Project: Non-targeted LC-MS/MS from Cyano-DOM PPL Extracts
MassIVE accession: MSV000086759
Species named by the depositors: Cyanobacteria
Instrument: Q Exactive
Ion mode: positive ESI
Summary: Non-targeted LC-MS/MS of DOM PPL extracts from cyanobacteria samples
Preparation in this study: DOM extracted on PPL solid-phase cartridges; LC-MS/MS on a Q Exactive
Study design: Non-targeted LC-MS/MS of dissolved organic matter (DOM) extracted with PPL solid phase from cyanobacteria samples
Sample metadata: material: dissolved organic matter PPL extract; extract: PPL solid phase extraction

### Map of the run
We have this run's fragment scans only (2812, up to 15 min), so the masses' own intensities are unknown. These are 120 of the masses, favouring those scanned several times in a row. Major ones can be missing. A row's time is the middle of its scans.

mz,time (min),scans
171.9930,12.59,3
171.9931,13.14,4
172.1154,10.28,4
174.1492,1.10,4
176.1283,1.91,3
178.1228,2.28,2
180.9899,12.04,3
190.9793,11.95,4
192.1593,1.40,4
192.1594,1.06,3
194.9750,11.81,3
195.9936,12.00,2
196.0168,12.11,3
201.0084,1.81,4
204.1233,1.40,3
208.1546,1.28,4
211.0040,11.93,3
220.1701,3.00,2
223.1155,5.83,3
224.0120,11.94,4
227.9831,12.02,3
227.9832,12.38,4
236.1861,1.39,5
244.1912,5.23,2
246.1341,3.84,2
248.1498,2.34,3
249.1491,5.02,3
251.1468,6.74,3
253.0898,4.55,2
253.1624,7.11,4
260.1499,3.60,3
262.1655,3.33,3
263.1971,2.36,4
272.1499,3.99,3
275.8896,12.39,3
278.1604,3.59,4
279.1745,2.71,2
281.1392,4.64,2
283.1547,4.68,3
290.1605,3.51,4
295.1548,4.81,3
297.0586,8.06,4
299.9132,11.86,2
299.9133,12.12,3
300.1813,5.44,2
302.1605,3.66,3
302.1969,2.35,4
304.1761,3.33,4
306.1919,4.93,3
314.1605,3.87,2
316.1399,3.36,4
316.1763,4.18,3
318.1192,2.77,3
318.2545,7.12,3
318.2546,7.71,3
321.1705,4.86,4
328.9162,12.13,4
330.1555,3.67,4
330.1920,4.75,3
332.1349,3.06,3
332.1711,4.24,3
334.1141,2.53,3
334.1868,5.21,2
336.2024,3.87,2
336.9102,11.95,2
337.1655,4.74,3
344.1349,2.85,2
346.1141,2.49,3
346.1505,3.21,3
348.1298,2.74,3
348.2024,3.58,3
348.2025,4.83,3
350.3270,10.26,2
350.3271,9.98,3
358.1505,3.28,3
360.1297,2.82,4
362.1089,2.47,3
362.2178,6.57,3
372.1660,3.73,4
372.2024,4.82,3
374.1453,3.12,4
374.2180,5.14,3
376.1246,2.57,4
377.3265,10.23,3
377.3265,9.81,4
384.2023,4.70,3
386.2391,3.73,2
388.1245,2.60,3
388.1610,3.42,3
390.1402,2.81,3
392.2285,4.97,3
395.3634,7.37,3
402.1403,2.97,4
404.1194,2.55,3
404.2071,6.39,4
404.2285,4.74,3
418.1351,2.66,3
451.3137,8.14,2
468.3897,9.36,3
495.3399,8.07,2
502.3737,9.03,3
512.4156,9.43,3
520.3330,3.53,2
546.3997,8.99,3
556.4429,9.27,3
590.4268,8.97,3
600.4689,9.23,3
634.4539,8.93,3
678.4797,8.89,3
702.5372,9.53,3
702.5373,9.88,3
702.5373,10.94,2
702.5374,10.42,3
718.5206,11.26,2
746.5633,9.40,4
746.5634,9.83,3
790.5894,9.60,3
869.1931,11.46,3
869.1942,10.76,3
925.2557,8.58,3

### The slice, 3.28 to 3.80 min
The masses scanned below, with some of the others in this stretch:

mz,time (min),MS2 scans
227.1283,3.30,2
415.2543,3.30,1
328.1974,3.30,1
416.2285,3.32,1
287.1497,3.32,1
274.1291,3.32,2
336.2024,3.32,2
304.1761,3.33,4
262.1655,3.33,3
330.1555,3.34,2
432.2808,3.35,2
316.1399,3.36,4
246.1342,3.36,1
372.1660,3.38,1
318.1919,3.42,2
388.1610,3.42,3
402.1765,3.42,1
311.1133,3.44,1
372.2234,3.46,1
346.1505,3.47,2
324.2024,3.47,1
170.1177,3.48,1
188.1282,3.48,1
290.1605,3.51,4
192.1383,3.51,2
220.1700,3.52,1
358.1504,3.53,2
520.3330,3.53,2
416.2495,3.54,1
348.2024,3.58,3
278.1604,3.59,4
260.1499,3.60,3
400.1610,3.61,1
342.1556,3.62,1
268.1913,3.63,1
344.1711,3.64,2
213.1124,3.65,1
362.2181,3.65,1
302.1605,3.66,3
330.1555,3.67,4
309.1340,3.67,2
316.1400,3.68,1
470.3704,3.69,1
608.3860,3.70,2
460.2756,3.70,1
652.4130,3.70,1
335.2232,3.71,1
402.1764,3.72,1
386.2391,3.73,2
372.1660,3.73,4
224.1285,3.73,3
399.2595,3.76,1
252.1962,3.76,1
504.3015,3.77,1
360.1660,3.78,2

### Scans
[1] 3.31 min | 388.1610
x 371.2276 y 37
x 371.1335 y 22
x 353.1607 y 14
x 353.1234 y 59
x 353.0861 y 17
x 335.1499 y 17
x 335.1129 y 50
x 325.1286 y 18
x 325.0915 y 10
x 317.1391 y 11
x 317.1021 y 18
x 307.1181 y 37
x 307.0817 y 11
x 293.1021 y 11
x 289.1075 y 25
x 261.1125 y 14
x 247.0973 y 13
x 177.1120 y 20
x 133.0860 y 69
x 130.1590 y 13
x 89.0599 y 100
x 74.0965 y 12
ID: Ion C17H26NO9+, likely [M+NH4]+ of C17H22O9; structure open. Estimated probability 0.99.
Annotated peaks: 371.1335 C17H23O9+ | 353.1234 C17H21O8+ | 335.1129 C17H19O7+ | 325.1286 C16H21O7+ | 325.0915 C15H17O8+ | 317.1021 C17H17O6+ | 307.1181 C16H19O6+ | 307.0817 C15H15O7+ | 293.1021 C15H17O6+ | 289.1075 C16H17O5+ | 261.1125 C15H17O4+ | 247.0973 C14H15O4+ | 177.1120 C8H17O4+ | 133.0860 C6H13O3+ | 89.0599 C4H9O2+

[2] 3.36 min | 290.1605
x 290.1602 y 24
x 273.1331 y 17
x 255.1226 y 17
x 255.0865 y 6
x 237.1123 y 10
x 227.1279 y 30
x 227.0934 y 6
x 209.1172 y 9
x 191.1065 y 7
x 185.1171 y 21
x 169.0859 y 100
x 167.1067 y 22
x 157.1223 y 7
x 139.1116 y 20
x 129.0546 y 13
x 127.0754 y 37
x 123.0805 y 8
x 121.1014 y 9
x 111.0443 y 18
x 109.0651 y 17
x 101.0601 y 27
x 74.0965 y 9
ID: The ion is C13H24NO6+. Estimated probability 0.99.
Annotated peaks: 290.1602 precursor | 273.1331 C13H21O6+ | 255.1226 C13H19O5+ | 237.1123 C13H17O4+ | 227.1279 C12H19O4+ | 209.1172 C12H17O3+ | 191.1065 C12H15O2+ | 185.1171 C10H17O3+ | 169.0859 C9H13O3+ | 167.1067 C10H15O2+ | 157.1223 C9H17O2+ | 139.1116 C9H15O+ | 129.0546 C6H9O3+ | 127.0754 C7H11O2+ | 123.0805 C8H11O+ | 121.1014 C9H13+ | 111.0443 C6H7O2+ | 109.0651 C7H9O+ | 101.0601 C5H9O2+

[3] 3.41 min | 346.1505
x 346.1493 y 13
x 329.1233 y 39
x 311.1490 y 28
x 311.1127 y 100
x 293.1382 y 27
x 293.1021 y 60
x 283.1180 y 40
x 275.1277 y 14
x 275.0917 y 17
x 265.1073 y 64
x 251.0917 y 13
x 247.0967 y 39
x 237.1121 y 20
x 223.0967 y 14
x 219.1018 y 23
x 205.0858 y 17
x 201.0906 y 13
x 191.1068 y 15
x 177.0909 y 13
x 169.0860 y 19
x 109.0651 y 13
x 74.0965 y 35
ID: The ion is C15H24NO8+. Estimated probability 1.00.
Annotated peaks: 346.1493 precursor | 329.1233 C15H21O8+ | 311.1127 C15H19O7+ | 293.1021 C15H17O6+ | 283.1180 C14H19O6+ | 275.0917 C15H15O5+ | 265.1073 C14H17O5+ | 251.0917 C13H15O5+ | 247.0967 C14H15O4+ | 237.1121 C13H17O4+ | 223.0967 C12H15O4+ | 219.1018 C13H15O3+ | 205.0858 C12H13O3+ | 201.0906 C13H13O2+ | 191.1068 C12H15O2+ | 177.0909 C11H13O2+ | 169.0860 C9H13O3+ | 109.0651 C7H9O+

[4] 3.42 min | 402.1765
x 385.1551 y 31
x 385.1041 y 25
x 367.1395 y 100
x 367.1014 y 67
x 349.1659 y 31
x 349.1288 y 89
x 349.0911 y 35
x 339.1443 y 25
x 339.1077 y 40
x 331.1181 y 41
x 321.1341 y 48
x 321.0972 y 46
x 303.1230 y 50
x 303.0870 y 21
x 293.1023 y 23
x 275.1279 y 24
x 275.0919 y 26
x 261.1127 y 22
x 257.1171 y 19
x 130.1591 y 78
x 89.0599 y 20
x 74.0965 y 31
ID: The ion is C18H28NO9+. Estimated probability 0.99.
Annotated peaks: 367.1395 C18H23O8+ | 349.1288 C18H21O7+ | 339.1443 C17H23O7+ | 339.1077 C16H19O8+ | 331.1181 C18H19O6+ | 321.1341 C17H21O6+ | 321.0972 C16H17O7+ | 303.1230 C17H19O5+ | 303.0870 C16H15O6+ | 293.1023 C15H17O6+ | 275.1279 C16H19O4+ | 275.0919 C15H15O5+ | 261.1127 C15H17O4+ | 257.1171 C16H17O3+ | 89.0599 C4H9O2+

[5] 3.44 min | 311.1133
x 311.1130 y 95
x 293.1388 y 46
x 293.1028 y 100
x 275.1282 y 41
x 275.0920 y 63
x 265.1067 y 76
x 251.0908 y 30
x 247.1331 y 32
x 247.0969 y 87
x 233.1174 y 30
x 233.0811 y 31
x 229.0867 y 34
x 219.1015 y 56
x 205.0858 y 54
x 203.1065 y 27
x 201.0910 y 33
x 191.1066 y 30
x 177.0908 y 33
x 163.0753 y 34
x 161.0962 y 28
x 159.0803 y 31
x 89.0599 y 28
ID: The ion is C15H19O7+. Estimated probability 1.00.
Annotated peaks: 311.1130 precursor | 293.1028 C15H17O6+ | 275.0920 C15H15O5+ | 265.1067 C14H17O5+ | 251.0908 C13H15O5+ | 247.0969 C14H15O4+ | 233.1174 C14H17O3+ | 233.0811 C13H13O4+ | 229.0867 C14H13O3+ | 219.1015 C13H15O3+ | 205.0858 C12H13O3+ | 203.1065 C13H15O2+ | 201.0910 C13H13O2+ | 191.1066 C12H15O2+ | 177.0908 C11H13O2+ | 163.0753 C10H11O2+ | 161.0962 C11H13O+ | 159.0803 C11H11O+ | 89.0599 C4H9O2+

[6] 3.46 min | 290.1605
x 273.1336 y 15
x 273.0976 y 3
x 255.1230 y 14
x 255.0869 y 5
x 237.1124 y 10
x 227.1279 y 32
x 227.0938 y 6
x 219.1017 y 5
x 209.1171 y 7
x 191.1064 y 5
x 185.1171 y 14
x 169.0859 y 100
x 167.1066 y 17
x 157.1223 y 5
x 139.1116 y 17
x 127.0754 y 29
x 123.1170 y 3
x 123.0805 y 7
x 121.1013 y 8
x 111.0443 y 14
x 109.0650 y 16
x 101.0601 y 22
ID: The ion is C13H24NO6+. Estimated probability 0.99.
Annotated peaks: 273.1336 C13H21O6+ | 255.1230 C13H19O5+ | 237.1124 C13H17O4+ | 227.1279 C12H19O4+ | 219.1017 C13H15O3+ | 209.1171 C12H17O3+ | 191.1064 C12H15O2+ | 185.1171 C10H17O3+ | 169.0859 C9H13O3+ | 167.1066 C10H15O2+ | 157.1223 C9H17O2+ | 139.1116 C9H15O+ | 127.0754 C7H11O2+ | 123.0805 C8H11O+ | 121.1013 C9H13+ | 111.0443 C6H7O2+ | 109.0650 C7H9O+ | 101.0601 C5H9O2+

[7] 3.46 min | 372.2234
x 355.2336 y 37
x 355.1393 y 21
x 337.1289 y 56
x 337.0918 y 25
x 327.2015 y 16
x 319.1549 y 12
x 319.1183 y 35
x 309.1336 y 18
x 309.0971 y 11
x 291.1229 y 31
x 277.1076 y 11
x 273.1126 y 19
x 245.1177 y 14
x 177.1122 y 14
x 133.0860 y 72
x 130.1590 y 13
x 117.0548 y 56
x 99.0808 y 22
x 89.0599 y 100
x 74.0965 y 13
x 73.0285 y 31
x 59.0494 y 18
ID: Tentatively COC(=O)COCCOCCOCCOCCOCCOCCO or a related isomer (C15H30O9, [M+NH4]+). Estimated probability 0.51.
Candidates for C15H30O9 [M+NH4]+, with the chance of each: COC(=O)COCCOCCOCCOCCOCCOCCO, p=16% | O=C(O)CCOCCOCCOCCOCCOCCOCCO, p=4% | other, p=80%
Annotated peaks: 327.2015 C14H31O8+ | 177.1122 C8H17O4+ | 133.0860 C6H13O3+ | 117.0548 C5H9O3+ | 99.0808 C6H11O+ | 89.0599 C4H9O2+ | 73.0285 C3H5O2+ | 59.0494 C3H7O+

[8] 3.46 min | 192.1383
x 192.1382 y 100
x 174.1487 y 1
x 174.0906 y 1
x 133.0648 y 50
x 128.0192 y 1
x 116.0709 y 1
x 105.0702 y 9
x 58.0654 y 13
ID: The ion is C12H18NO+. Estimated probability 0.91.
Annotated peaks: 192.1382 precursor | 133.0648 C9H9O+ | 105.0702 C8H9+ | 58.0654 C3H8N+

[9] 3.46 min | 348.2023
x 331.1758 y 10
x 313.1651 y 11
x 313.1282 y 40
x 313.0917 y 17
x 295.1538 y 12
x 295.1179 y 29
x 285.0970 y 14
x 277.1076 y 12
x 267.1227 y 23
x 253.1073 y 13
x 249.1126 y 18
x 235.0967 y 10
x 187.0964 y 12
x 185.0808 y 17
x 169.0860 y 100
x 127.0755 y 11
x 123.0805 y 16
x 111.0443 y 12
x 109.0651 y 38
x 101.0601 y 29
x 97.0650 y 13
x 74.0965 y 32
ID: The ion is C16H30NO7+. This scan alone may not settle the call. Estimated probability 0.95.
Annotated peaks: 331.1758 C16H27O7+ | 313.1651 C16H25O6+ | 295.1538 C16H23O5+ | 267.1227 C14H19O5+ | 253.1073 C13H17O5+ | 249.1126 C14H17O4+ | 235.0967 C13H15O4+ | 187.0964 C9H15O4+ | 185.0808 C9H13O4+ | 169.0860 C9H13O3+ | 127.0755 C7H11O2+ | 123.0805 C8H11O+ | 111.0443 C6H7O2+ | 109.0651 C7H9O+ | 101.0601 C5H9O2+ | 97.0650 C6H9O+

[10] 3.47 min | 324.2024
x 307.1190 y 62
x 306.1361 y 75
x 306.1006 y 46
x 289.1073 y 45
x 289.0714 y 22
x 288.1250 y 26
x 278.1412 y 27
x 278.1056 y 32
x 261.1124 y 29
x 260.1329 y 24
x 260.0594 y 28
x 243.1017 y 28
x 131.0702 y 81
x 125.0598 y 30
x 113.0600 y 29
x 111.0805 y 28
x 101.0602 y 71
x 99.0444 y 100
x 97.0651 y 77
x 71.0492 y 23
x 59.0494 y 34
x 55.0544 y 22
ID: Ion C14H30NO7+, likely [M+NH4]+ of C14H26O7; structure open. This scan alone may not settle the call. Estimated probability 0.86.
Annotated peaks: 131.0702 C6H11O3+ | 125.0598 C7H9O2+ | 113.0600 C6H9O2+ | 111.0805 C7H11O+ | 101.0602 C5H9O2+ | 99.0444 C5H7O2+ | 97.0651 C6H9O+ | 71.0492 C4H7O+ | 59.0494 C3H7O+ | 55.0544 C4H7+

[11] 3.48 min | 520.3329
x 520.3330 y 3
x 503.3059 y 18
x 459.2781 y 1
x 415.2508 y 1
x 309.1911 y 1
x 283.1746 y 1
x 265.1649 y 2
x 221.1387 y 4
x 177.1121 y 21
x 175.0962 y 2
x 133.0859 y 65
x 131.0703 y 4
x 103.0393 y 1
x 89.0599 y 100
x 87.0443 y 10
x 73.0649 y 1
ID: Level 2: undecaethylene glycol | C22H46O12 | [M+NH4]+ | OCCOCCOCCOCCOCCOCCOCCOCCOCCOCCOCCO.
Annotated peaks: 520.3330 precursor | 503.3059 C22H47O12+ | 221.1387 C10H21O5+ | 177.1121 C8H17O4+ | 175.0962 C8H15O4+ | 133.0859 C6H13O3+ | 131.0703 C6H11O3+ | 89.0599 C4H9O2+ | 87.0443 C4H7O2+ | 73.0649 C4H9O+

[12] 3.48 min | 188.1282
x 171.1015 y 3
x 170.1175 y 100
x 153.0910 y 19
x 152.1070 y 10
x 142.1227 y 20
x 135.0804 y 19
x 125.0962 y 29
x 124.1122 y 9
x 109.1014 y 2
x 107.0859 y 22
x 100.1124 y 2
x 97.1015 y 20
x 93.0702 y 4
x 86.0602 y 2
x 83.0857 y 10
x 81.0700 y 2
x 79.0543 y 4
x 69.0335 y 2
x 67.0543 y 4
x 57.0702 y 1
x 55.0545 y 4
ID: [M+H]+ of C9H17NO3; best candidate, uncertain: 9-amino-9-oxononanoic acid, NC(=O)CCCCCCCC(=O)O. Estimated probability 0.53. Class: Fatty Acyls.
Candidates for C9H17NO3 [M+H]+, with the chance of each: 9-amino-9-oxononanoic acid, NC(=O)CCCCCCCC(=O)O, p=53% | 8-amino-7-oxononanoic acid, CC(N)C(=O)CCCCCC(=O)O, p=7% | 8-amino-2-methyl-8-oxooctanoic acid, CC(CCCCCC(N)=O)C(=O)O, p=5% | other, p=35%
Annotated peaks: 170.1175 C9H16NO2+ | 153.0910 C9H13O2+ | 152.1070 C9H14NO+ | 142.1227 C8H16NO+ | 135.0804 C9H11O+ | 125.0962 C8H13O+ | 124.1122 C8H14N+ | 107.0859 C8H11+ | 97.1015 C7H13+ | 83.0857 C6H11+ | 67.0543 C5H7+ | 55.0545 C4H7+

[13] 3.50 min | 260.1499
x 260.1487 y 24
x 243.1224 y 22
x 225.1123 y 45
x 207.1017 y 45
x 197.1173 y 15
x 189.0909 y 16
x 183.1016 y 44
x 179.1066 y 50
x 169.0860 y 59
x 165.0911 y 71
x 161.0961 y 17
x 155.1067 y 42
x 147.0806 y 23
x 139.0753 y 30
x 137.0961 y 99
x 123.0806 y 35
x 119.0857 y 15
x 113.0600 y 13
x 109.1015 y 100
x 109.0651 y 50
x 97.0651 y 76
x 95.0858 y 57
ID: The ion is C12H22NO5+. Estimated probability 1.00.
Annotated peaks: 260.1487 precursor | 243.1224 C12H19O5+ | 225.1123 C12H17O4+ | 207.1017 C12H15O3+ | 197.1173 C11H17O3+ | 189.0909 C12H13O2+ | 183.1016 C10H15O3+ | 179.1066 C11H15O2+ | 169.0860 C9H13O3+ | 165.0911 C10H13O2+ | 161.0961 C11H13O+ | 155.1067 C9H15O2+ | 147.0806 C10H11O+ | 139.0753 C8H11O2+ | 137.0961 C9H13O+ | 123.0806 C8H11O+ | 119.0857 C9H11+ | 113.0600 C6H9O2+ | 109.1015 C8H13+ | 109.0651 C7H9O+ | 97.0651 C6H9O+ | 95.0858 C7H11+

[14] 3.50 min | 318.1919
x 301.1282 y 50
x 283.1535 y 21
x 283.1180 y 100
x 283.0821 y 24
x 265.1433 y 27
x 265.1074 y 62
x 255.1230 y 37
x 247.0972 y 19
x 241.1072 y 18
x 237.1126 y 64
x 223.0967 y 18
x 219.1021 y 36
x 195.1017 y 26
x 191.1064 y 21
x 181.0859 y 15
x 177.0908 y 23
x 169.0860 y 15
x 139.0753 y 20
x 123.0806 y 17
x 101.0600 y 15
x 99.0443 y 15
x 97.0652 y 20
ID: Best ion formula, uncertain: C15H28NO6+. Estimated probability 0.54.
Annotated peaks: 283.1535 C15H23O5+ | 265.1433 C15H21O4+ | 255.1230 C13H19O5+ | 241.1072 C12H17O5+ | 237.1126 C13H17O4+ | 223.0967 C12H15O4+ | 219.1021 C13H15O3+ | 191.1064 C12H15O2+ | 169.0860 C9H13O3+ | 139.0753 C8H11O2+ | 123.0806 C8H11O+ | 101.0600 C5H9O2+ | 99.0443 C5H7O2+ | 97.0652 C6H9O+

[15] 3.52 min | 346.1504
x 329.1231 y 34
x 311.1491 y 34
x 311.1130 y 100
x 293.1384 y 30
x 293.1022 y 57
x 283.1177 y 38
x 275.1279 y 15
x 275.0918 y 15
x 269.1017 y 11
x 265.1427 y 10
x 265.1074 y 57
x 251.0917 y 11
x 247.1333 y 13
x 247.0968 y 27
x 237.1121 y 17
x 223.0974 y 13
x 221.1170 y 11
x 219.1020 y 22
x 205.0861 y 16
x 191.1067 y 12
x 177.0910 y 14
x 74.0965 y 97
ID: The ion is C15H24NO8+. Estimated probability 1.00.
Annotated peaks: 329.1231 C15H21O8+ | 311.1130 C15H19O7+ | 293.1022 C15H17O6+ | 283.1177 C14H19O6+ | 275.0918 C15H15O5+ | 269.1017 C13H17O6+ | 265.1074 C14H17O5+ | 251.0917 C13H15O5+ | 247.0968 C14H15O4+ | 237.1121 C13H17O4+ | 223.0974 C12H15O4+ | 221.1170 C13H17O3+ | 219.1020 C13H15O3+ | 205.0861 C12H13O3+ | 191.1067 C12H15O2+ | 177.0910 C11H13O2+

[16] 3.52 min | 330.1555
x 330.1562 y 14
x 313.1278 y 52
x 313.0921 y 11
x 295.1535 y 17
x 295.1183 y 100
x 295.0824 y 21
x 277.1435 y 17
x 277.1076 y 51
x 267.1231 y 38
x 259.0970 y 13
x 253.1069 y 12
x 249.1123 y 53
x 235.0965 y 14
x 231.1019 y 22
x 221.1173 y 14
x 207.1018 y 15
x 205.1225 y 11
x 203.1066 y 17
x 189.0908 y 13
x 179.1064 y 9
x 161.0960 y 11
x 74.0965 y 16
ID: Ion C15H24NO7+, likely [M+NH4]+ of C15H20O7; structure open. Estimated probability 0.99.
Annotated peaks: 330.1562 precursor | 313.1278 C15H21O7+ | 295.1183 C15H19O6+ | 277.1076 C15H17O5+ | 267.1231 C14H19O5+ | 259.0970 C15H15O4+ | 253.1069 C13H17O5+ | 249.1123 C14H17O4+ | 235.0965 C13H15O4+ | 231.1019 C14H15O3+ | 221.1173 C13H17O3+ | 207.1018 C12H15O3+ | 205.1225 C13H17O2+ | 203.1066 C13H15O2+ | 189.0908 C12H13O2+ | 179.1064 C11H15O2+ | 161.0960 C11H13O+

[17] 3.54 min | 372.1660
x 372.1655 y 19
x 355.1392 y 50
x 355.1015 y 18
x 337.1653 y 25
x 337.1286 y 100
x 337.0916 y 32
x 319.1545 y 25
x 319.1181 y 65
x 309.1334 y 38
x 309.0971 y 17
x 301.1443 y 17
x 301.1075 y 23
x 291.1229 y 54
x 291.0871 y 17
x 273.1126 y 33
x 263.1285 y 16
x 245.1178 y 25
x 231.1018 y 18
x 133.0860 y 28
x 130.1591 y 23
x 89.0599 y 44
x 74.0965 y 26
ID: The ion is C17H26NO8+. Estimated probability 1.00.
Annotated peaks: 372.1655 precursor | 355.1392 C17H23O8+ | 337.1286 C17H21O7+ | 319.1181 C17H19O6+ | 309.1334 C16H21O6+ | 309.0971 C15H17O7+ | 301.1075 C17H17O5+ | 291.1229 C16H19O5+ | 291.0871 C15H15O6+ | 273.1126 C16H17O4+ | 263.1285 C15H19O4+ | 245.1178 C15H17O3+ | 231.1018 C14H15O3+ | 133.0860 C6H13O3+ | 89.0599 C4H9O2+

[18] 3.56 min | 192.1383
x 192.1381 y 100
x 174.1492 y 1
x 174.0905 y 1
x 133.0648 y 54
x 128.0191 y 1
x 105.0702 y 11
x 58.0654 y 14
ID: The ion is C12H18NO+. Estimated probability 0.91.
Annotated peaks: 192.1381 precursor | 133.0648 C9H9O+ | 105.0702 C8H9+ | 58.0654 C3H8N+

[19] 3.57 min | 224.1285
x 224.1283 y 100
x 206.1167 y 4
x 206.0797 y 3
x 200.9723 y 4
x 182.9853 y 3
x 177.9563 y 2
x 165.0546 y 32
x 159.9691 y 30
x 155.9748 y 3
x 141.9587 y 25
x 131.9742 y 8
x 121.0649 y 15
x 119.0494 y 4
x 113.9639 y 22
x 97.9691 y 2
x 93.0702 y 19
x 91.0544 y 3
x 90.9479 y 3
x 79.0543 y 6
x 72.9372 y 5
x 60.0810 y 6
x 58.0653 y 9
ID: The ion is C12H18NO3+. This scan alone may not settle the call.

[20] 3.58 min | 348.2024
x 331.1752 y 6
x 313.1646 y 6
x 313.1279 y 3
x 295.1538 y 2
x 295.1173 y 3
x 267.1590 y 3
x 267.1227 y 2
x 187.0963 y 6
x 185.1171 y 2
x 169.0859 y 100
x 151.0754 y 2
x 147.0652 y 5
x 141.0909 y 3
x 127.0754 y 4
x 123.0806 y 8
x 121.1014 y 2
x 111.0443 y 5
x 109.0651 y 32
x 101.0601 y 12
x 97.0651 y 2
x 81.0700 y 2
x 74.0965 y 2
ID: Ion C16H30NO7+, likely [M+NH4]+ of C16H26O7; structure open. Estimated probability 0.97.
Annotated peaks: 331.1752 C16H27O7+ | 313.1646 C16H25O6+ | 187.0963 C9H15O4+ | 169.0859 C9H13O3+ | 147.0652 C6H11O4+ | 127.0754 C7H11O2+ | 123.0806 C8H11O+ | 111.0443 C6H7O2+ | 109.0651 C7H9O+ | 101.0601 C5H9O2+

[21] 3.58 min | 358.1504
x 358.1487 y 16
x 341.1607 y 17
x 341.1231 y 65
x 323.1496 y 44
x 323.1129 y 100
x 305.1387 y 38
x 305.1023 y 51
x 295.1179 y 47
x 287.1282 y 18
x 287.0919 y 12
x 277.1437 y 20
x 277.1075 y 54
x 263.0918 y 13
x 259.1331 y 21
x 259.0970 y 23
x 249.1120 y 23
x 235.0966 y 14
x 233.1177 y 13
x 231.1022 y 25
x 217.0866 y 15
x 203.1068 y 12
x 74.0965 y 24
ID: The ion is C16H24NO8+. Estimated probability 1.00.
Annotated peaks: 358.1487 precursor | 341.1231 C16H21O8+ | 323.1129 C16H19O7+ | 305.1023 C16H17O6+ | 295.1179 C15H19O6+ | 287.0919 C16H15O5+ | 277.1075 C15H17O5+ | 263.0918 C14H15O5+ | 259.0970 C15H15O4+ | 249.1120 C14H17O4+ | 235.0966 C13H15O4+ | 233.1177 C14H17O3+ | 231.1022 C14H15O3+ | 217.0866 C13H13O3+ | 203.1068 C13H15O2+

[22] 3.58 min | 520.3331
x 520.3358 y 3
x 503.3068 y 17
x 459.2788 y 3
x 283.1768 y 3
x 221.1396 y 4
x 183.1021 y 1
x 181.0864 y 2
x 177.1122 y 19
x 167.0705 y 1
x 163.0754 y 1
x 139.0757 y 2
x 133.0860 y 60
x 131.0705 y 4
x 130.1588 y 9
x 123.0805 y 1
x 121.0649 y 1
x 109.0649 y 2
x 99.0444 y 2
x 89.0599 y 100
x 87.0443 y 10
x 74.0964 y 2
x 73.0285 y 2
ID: The ion is C22H50NO12+. Estimated probability 0.98.
Annotated peaks: 520.3358 precursor | 503.3068 C22H47O12+ | 221.1396 C10H21O5+ | 177.1122 C8H17O4+ | 133.0860 C6H13O3+ | 89.0599 C4H9O2+ | 87.0443 C4H7O2+

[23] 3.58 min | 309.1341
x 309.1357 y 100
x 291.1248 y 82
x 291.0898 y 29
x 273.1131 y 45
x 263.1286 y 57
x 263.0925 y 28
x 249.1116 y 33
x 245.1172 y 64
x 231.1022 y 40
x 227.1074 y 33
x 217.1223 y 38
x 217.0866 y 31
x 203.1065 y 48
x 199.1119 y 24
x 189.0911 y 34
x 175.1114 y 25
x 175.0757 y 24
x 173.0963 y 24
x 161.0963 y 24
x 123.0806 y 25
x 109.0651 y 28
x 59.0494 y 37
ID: Best ion formula, uncertain: C16H21O6+. Estimated probability 0.65.
Annotated peaks: 309.1357 precursor | 291.1248 C16H19O5+ | 273.1131 C16H17O4+ | 263.1286 C15H19O4+ | 263.0925 C14H15O5+ | 249.1116 C14H17O4+ | 245.1172 C15H17O3+ | 231.1022 C14H15O3+ | 227.1074 C15H15O2+ | 217.1223 C14H17O2+ | 217.0866 C13H13O3+ | 203.1065 C13H15O2+ | 199.1119 C14H15O+ | 189.0911 C12H13O2+ | 175.1114 C12H15O+ | 175.0757 C11H11O2+ | 173.0963 C12H13O+ | 161.0963 C11H13O+ | 123.0806 C8H11O+ | 109.0651 C7H9O+ | 59.0494 C3H7O+

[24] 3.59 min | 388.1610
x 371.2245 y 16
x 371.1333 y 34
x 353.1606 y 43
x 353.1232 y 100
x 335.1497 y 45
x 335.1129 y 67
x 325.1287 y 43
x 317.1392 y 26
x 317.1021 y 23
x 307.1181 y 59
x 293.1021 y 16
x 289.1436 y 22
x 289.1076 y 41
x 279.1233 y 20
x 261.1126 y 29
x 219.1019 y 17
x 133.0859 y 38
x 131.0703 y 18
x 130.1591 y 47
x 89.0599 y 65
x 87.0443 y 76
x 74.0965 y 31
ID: The ion is C17H26NO9+. Estimated probability 1.00.
Annotated peaks: 371.1333 C17H23O9+ | 353.1232 C17H21O8+ | 335.1129 C17H19O7+ | 325.1287 C16H21O7+ | 317.1021 C17H17O6+ | 307.1181 C16H19O6+ | 293.1021 C15H17O6+ | 289.1076 C16H17O5+ | 279.1233 C15H19O5+ | 261.1126 C15H17O4+ | 219.1019 C13H15O3+ | 133.0859 C6H13O3+ | 131.0703 C6H11O3+ | 89.0599 C4H9O2+ | 87.0443 C4H7O2+

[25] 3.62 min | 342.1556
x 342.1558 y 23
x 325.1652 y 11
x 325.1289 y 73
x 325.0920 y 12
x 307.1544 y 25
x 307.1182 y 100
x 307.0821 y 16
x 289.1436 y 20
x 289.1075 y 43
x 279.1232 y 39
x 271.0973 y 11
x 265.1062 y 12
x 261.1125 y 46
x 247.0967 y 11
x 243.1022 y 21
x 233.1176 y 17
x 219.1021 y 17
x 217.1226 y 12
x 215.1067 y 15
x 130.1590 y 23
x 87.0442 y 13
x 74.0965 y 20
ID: The ion is C16H24NO7+. Estimated probability 1.00.
Annotated peaks: 342.1558 precursor | 325.1289 C16H21O7+ | 307.1182 C16H19O6+ | 289.1075 C16H17O5+ | 279.1232 C15H19O5+ | 271.0973 C16H15O4+ | 265.1062 C14H17O5+ | 261.1125 C15H17O4+ | 247.0967 C14H15O4+ | 243.1022 C15H15O3+ | 233.1176 C14H17O3+ | 219.1021 C13H15O3+ | 217.1226 C14H17O2+ | 215.1067 C14H15O2+ | 87.0442 C4H7O2+

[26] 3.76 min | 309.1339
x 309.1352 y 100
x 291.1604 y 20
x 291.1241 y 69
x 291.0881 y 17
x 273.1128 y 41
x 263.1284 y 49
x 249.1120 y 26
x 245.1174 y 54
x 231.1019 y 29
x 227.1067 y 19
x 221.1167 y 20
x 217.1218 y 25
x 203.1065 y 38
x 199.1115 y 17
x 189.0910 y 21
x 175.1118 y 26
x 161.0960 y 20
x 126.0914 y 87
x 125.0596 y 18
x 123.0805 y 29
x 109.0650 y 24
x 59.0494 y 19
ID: Ion C16H21O6+, likely [M+H]+ of C16H20O6; structure open. Estimated probability 0.83.
Annotated peaks: 309.1352 precursor | 291.1241 C16H19O5+ | 273.1128 C16H17O4+ | 263.1284 C15H19O4+ | 249.1120 C14H17O4+ | 245.1174 C15H17O3+ | 231.1019 C14H15O3+ | 227.1067 C15H15O2+ | 221.1167 C13H17O3+ | 217.1218 C14H17O2+ | 203.1065 C13H15O2+ | 199.1115 C14H15O+ | 189.0910 C12H13O2+ | 175.1118 C12H15O+ | 161.0960 C11H13O+ | 125.0596 C7H9O2+ | 123.0805 C8H11O+ | 109.0650 C7H9O+ | 59.0494 C3H7O+

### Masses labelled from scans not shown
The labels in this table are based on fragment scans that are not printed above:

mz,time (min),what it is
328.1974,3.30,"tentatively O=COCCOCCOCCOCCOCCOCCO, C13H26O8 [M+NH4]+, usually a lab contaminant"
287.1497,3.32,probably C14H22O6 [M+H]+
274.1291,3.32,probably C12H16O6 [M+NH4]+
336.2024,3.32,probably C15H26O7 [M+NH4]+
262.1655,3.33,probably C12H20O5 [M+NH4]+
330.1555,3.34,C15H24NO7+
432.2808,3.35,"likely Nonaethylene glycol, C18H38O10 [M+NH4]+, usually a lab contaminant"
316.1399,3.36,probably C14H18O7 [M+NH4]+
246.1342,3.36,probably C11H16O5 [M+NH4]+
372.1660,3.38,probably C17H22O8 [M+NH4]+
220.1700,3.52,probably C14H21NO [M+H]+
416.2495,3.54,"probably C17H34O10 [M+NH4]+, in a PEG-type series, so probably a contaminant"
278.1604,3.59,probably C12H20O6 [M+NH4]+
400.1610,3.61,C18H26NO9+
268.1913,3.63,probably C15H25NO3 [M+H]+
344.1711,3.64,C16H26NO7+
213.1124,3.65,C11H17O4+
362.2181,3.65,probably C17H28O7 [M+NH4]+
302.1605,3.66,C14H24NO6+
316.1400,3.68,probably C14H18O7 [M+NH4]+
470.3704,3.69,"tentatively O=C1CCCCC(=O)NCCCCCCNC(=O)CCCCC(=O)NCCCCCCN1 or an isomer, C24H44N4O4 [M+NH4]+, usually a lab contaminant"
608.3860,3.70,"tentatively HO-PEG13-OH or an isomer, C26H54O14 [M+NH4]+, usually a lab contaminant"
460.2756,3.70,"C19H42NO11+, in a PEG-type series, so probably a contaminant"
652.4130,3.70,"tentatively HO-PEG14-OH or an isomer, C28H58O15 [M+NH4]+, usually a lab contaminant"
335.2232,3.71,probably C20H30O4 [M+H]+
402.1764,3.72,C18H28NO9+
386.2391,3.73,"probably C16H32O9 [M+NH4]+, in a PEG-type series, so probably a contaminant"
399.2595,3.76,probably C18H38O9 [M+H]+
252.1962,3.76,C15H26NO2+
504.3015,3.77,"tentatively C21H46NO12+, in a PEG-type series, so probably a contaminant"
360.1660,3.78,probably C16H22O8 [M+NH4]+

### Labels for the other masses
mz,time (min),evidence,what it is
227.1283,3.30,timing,probably [M+H-H2O]+ of the molecule that gives 262.1655 (C12H20O5)
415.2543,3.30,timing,"probably [M+H]+ of the molecule that gives 432.2808 (likely Nonaethylene glycol), usually a lab contaminant"
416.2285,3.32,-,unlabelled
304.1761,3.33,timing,probably [M+NH4]+ of the molecule that gives 287.1497 (C14H22O6)
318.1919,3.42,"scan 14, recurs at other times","tentatively C15H28NO6+ (perhaps background, or a peak's tail)"
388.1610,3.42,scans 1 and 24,probably C17H22O9 [M+NH4]+
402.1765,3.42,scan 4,C18H28NO9+
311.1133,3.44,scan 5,C15H19O7+
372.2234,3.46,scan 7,"tentatively COC(=O)COCCOCCOCCOCCOCCOCCO or an isomer, C15H30O9 [M+NH4]+, usually a lab contaminant"
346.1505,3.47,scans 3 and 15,C15H24NO8+
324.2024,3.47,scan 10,probably C14H26O7 [M+NH4]+
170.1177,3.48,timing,probably [M+H-H2O]+ of the molecule that gives 188.1282 (tentatively 9-amino-9-oxononanoic acid)
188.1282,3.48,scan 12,"tentatively 9-amino-9-oxononanoic acid, C9H17NO3 [M+H]+"
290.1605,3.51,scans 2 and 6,C13H24NO6+
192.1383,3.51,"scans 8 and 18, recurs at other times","C12H18NO+ (perhaps background, or a peak's tail)"
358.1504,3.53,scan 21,C16H24NO8+
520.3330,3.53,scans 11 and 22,"putatively undecaethylene glycol, C22H46O12 [M+NH4]+, usually a lab contaminant"
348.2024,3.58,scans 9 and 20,probably C16H26O7 [M+NH4]+
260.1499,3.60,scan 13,C12H22NO5+
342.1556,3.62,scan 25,C16H24NO7+
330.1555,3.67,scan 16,probably C15H20O7 [M+NH4]+
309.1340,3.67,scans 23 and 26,probably C16H20O6 [M+H]+
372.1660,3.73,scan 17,C17H26NO8+
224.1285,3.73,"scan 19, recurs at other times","probably C12H18NO3+ (perhaps background, or a peak's tail)"

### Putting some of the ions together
- At 3.32 min, 2 masses probably come from one molecule, C14H22O6: 287.1497 [M+H]+ and 304.1761 [M+NH4]+.
- At 3.33 min, 2 masses probably come from one molecule, C12H20O5: 262.1655 [M+NH4]+ and 227.1283 [M+H-H2O]+.
- At 3.35 min, 2 masses probably come from one molecule, likely Nonaethylene glycol (C18H38O10), usually a lab contaminant: 432.2808 [M+NH4]+ and 415.2543 [M+H]+.
- At 3.48 min, 2 masses probably come from one molecule, tentatively 9-amino-9-oxononanoic acid (C9H17NO3): 188.1282 [M+H]+ and 170.1177 [M+H-H2O]+.